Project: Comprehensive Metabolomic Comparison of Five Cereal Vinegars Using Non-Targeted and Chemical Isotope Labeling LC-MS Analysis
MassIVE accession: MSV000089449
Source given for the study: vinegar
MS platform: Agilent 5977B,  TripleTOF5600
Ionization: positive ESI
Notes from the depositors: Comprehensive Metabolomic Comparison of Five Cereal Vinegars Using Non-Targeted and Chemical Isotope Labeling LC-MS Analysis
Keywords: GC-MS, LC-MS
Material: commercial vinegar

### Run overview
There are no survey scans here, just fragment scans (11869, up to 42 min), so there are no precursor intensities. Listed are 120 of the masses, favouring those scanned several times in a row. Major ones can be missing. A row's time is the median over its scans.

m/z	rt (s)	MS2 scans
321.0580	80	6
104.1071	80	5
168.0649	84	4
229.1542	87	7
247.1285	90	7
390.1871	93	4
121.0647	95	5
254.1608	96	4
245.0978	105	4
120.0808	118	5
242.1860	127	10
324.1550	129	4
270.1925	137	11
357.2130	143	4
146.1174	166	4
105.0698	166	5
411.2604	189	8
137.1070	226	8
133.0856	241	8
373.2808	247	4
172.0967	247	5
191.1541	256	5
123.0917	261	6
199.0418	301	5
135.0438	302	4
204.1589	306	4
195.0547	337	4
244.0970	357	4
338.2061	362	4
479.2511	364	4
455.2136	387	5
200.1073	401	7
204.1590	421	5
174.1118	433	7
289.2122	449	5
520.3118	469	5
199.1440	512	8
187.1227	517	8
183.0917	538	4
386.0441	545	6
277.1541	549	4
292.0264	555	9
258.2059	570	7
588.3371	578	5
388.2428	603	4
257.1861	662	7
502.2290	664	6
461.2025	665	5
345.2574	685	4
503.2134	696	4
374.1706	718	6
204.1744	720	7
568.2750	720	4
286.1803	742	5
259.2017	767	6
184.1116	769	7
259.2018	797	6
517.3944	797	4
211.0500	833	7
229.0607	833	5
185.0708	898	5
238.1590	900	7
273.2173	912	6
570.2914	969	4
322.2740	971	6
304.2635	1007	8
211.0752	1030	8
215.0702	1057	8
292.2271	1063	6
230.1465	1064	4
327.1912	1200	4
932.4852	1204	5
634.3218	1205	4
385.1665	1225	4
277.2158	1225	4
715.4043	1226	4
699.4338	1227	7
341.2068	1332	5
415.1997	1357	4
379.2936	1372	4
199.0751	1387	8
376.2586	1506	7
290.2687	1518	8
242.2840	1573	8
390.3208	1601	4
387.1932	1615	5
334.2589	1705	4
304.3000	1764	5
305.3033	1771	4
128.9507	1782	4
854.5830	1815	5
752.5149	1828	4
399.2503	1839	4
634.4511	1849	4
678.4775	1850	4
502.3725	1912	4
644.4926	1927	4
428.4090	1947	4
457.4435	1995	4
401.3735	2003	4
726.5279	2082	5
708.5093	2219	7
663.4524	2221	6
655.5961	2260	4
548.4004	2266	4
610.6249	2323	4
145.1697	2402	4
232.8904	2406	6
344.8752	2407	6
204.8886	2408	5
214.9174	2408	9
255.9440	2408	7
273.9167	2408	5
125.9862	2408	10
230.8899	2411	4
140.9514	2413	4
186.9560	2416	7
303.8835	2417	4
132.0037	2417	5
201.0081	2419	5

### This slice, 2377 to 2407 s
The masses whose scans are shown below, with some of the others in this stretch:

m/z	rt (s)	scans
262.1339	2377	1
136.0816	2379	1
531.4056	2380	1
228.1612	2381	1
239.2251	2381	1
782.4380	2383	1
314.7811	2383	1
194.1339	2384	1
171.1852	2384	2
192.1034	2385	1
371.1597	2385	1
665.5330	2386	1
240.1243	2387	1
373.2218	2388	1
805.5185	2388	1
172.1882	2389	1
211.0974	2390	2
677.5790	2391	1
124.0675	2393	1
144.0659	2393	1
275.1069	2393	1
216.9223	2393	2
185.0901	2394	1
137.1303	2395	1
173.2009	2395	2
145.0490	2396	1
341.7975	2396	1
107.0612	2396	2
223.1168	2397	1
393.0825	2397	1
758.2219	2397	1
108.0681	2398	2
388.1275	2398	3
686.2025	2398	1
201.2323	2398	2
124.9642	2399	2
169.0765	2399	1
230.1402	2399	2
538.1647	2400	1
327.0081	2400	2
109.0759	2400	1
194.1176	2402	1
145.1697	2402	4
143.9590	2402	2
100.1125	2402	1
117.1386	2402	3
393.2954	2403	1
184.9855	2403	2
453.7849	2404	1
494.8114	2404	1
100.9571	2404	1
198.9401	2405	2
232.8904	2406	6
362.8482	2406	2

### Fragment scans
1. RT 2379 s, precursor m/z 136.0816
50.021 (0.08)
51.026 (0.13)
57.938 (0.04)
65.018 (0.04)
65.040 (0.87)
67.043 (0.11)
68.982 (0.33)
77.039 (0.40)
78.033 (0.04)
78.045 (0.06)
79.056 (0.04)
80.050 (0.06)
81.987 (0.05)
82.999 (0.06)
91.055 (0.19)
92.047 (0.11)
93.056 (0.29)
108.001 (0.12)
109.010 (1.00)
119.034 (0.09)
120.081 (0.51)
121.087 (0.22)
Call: No confident match or formula.

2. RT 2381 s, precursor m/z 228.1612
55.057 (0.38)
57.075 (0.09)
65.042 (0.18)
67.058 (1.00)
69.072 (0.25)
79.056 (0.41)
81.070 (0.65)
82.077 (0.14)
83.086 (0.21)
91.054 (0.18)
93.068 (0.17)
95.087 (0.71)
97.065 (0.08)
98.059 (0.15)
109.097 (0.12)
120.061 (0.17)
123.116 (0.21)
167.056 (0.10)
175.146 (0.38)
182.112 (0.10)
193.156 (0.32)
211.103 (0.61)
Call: By mass alone: 83.086 C6H11+, 81.070 C6H9+, 79.056 C6H7+.

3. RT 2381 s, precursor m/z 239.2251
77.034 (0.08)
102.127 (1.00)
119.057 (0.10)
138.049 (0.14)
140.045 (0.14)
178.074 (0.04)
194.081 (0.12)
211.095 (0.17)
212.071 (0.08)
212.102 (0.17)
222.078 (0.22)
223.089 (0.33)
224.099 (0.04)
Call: No confident match or formula.

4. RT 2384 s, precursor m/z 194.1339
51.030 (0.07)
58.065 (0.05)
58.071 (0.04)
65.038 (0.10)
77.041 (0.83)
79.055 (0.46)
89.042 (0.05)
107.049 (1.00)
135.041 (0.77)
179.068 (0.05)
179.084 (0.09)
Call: No annotation.

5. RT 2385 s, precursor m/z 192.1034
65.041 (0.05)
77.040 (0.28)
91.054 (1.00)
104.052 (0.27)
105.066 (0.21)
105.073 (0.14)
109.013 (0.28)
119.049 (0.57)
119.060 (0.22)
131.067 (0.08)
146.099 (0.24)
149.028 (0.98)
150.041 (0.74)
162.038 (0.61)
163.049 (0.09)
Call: Precursor loses CH2O2 to 146.099. By mass alone: 91.054 C7H7+.

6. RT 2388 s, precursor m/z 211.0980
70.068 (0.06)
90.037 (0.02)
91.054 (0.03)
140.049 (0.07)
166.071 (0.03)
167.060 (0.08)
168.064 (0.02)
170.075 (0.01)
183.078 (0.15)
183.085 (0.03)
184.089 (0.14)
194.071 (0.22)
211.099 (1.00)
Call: Likely formula C12H10N4 ([M+H]+, ion C12H11N4+).
Chance of each structure for C12H10N4 [M+H]+: 2,3-Phenazinediamine, Nc1cc2nc3ccccc3nc2cc1N: 0.38; phenazine-2,8-diamine, Nc1ccc2nc3ccc(N)cc3nc2c1: 0.04; none of these: 0.58
Assigned peaks: 91.054 = C7H7+; 140.049 = C10H6N+; 167.060 = C11H7N2+; 194.071 = C12H8N3+; 211.099 = precursor

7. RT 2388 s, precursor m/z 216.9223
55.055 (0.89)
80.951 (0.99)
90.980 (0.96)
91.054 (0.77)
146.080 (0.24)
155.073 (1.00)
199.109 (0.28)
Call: Unknown.

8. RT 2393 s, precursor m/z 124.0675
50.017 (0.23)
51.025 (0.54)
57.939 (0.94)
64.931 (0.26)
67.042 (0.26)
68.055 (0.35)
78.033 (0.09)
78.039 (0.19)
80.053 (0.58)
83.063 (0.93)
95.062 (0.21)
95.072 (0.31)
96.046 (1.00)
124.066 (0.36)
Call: No confident match or formula.

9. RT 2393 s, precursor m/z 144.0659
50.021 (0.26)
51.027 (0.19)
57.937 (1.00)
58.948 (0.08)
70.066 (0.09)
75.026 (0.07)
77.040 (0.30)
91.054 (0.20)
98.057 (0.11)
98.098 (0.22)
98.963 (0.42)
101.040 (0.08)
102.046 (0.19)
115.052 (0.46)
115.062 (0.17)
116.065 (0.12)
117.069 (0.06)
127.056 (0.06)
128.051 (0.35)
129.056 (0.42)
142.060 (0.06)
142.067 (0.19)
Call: By mass alone: 70.066 C4H8N+.

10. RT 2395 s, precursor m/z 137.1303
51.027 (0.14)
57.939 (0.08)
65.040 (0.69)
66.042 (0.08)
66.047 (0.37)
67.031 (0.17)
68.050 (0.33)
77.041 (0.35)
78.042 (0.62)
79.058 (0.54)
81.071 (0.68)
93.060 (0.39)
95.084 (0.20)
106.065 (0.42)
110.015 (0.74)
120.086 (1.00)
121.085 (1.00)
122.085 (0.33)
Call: Precursor loses C3H6 to 95.084.

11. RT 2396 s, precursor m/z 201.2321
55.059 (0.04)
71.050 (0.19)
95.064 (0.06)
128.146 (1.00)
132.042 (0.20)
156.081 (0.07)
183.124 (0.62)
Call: Likely formula C12H28N2 ([M+H]+, ion C12H29N2+). Much of the strong signal is not assigned to this ion.

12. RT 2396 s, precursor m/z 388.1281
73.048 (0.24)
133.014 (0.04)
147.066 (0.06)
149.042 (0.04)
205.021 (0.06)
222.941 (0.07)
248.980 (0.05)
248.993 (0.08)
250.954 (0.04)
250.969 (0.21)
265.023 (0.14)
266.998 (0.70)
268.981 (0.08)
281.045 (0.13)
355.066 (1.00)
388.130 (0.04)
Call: Likely siloxane background ion.

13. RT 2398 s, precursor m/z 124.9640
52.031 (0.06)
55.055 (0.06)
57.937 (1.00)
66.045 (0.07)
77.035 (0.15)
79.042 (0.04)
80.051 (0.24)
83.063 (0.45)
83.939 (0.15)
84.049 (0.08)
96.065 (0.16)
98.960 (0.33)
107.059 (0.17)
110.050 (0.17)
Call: Likely inorganic or metal-containing ion.

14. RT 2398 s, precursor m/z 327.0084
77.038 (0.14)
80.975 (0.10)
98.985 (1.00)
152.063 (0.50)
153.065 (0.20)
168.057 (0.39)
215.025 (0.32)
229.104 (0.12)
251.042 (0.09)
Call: Best ion formula, uncertain: C9H19Cl3O4P+. A better scan would help confirm this.

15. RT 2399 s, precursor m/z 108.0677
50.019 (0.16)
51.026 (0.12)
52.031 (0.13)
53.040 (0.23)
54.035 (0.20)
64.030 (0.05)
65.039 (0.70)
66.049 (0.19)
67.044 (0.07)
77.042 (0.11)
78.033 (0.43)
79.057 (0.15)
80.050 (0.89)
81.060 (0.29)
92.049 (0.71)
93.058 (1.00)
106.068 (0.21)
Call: By mass alone: 80.050 C5H6N+, 65.039 C5H5+, 54.035 C3H4N+.

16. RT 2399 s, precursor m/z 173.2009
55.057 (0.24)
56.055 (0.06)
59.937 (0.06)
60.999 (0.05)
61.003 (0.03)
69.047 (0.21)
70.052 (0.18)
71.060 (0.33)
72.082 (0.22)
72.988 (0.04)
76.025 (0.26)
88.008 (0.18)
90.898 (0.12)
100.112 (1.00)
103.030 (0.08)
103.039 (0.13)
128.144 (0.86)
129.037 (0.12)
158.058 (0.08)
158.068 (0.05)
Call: Composition C10H25N2+; not identified further. A better scan would help confirm this.

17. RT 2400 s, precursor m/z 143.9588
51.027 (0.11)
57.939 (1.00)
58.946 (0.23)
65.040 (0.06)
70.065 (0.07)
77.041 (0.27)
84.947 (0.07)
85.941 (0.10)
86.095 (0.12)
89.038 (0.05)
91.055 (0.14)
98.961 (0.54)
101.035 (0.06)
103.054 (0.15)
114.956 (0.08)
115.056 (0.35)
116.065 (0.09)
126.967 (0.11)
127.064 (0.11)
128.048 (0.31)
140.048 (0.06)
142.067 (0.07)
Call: Likely inorganic or metal-containing ion. A better scan would help confirm this.

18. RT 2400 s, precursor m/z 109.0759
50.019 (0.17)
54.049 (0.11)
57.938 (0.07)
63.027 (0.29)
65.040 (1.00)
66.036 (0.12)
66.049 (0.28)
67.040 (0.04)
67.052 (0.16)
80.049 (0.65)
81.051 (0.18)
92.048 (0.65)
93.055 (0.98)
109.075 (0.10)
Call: Likely formula C6H8N2 ([M+H]+, ion C6H9N2+).
Assigned peaks: 65.040 = C5H5+; 80.049 = C5H6N+; 92.048 = C6H6N+

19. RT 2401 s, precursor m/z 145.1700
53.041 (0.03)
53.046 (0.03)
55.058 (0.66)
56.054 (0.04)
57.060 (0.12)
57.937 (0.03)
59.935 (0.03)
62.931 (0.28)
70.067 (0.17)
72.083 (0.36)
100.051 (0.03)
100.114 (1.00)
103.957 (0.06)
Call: Likely formula C8H20N2 ([M+H]+, ion C8H21N2+). Much of the strong signal is not assigned to this ion.

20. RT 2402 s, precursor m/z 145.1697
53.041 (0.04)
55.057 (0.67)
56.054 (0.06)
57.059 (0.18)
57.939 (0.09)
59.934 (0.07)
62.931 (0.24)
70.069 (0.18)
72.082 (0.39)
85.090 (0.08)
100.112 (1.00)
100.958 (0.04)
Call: Likely formula C8H20N2 ([M+H]+, ion C8H21N2+). Likely class: Organonitrogen compounds.
Assigned peaks: 72.082 = C4H10N+; 100.112 = C6H14N+

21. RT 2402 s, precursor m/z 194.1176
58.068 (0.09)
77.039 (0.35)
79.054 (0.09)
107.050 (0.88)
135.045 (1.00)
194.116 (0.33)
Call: Composition C11H16NO2+; not identified further.
Chance of each structure: (4-carboxyphenyl)methyl-trimethylazanium, C[N+](C)(C)Cc1ccc(C(=O)O)cc1 as [M]+: 0.14; 2-phenyl-2-(trimethylazaniumyl)acetate, C[N+](C)(C)C(C(=O)[O-])c1ccccc1 as [M+H]+: 0.03; C[N+](C)(C)CC(=O)c1ccc(O)cc1 as [M]+ (in silico): 0.03; none of these: 0.80
Assigned peaks: 77.039 = C6H5+; 79.054 = C6H7+; 107.050 = C7H7O+; 135.045 = C8H7O2+; 194.116 = precursor

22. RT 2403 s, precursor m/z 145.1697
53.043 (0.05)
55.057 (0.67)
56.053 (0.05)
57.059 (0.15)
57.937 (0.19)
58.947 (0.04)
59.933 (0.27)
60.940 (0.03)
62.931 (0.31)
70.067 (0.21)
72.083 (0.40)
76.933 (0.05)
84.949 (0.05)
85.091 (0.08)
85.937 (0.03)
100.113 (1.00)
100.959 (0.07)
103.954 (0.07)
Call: Likely formula C8H20N2 ([M+H]+, ion C8H21N2+). Much of the strong signal is not assigned to this ion.

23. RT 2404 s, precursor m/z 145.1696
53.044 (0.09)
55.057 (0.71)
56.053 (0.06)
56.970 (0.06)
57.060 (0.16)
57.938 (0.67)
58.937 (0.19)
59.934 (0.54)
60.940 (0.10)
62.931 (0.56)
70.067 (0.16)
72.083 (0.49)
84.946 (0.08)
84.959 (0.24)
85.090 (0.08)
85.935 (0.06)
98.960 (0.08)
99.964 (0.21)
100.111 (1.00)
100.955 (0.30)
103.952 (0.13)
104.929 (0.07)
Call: Likely formula C8H20N2 ([M+H]+, ion C8H21N2+). Much of the strong signal is not assigned to this ion.

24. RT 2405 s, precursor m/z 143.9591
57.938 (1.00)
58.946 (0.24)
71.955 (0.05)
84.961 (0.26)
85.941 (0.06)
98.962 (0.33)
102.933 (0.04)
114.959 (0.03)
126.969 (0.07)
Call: Likely inorganic or metal-containing ion.

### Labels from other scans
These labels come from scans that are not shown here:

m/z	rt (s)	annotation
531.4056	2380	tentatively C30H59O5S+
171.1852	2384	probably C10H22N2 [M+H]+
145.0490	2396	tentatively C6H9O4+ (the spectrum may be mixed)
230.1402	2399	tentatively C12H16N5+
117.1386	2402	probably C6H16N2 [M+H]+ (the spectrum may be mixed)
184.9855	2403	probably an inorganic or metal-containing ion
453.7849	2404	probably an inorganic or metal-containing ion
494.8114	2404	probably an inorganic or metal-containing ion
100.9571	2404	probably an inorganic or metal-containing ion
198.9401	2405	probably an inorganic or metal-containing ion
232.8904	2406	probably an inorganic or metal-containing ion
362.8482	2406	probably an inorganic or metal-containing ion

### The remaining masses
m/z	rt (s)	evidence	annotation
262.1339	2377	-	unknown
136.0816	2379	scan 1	unknown
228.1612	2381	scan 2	unknown
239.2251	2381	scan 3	unknown
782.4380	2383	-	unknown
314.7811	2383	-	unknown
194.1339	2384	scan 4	unknown
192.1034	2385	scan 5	unknown
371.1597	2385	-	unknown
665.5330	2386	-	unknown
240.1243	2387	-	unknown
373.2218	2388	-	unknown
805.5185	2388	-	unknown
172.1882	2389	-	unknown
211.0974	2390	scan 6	probably C12H10N4 [M+H]+
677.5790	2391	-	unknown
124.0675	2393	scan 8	unknown
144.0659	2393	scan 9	unknown
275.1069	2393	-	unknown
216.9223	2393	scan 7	unknown
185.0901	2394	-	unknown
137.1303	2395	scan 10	unknown
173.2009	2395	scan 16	probably C10H25N2+
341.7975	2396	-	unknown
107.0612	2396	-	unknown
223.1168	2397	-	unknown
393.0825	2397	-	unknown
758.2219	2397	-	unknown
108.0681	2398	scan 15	unknown
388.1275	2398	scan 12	probably a siloxane background ion
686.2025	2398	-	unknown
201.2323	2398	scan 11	probably C12H28N2 [M+H]+ (the spectrum may be mixed)
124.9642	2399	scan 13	probably an inorganic or metal-containing ion
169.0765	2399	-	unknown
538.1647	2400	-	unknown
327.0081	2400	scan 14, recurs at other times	tentatively C9H19Cl3O4P+ (perhaps background, or a peak's tail)
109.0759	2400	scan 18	probably C6H8N2 [M+H]+
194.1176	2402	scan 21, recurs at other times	C11H16NO2+ (perhaps background, or a peak's tail)
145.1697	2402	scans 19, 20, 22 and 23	probably C8H20N2 [M+H]+ (the spectrum may be mixed)
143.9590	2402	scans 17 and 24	probably an inorganic or metal-containing ion
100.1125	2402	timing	probably [M+H-NH3]+ of the molecule that gives 117.1386 (C6H16N2)
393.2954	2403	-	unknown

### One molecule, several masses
- At 2402 s, 2 masses probably come from one molecule, C6H16N2: 117.1386 [M+H]+ and 100.1125 [M+H-NH3]+.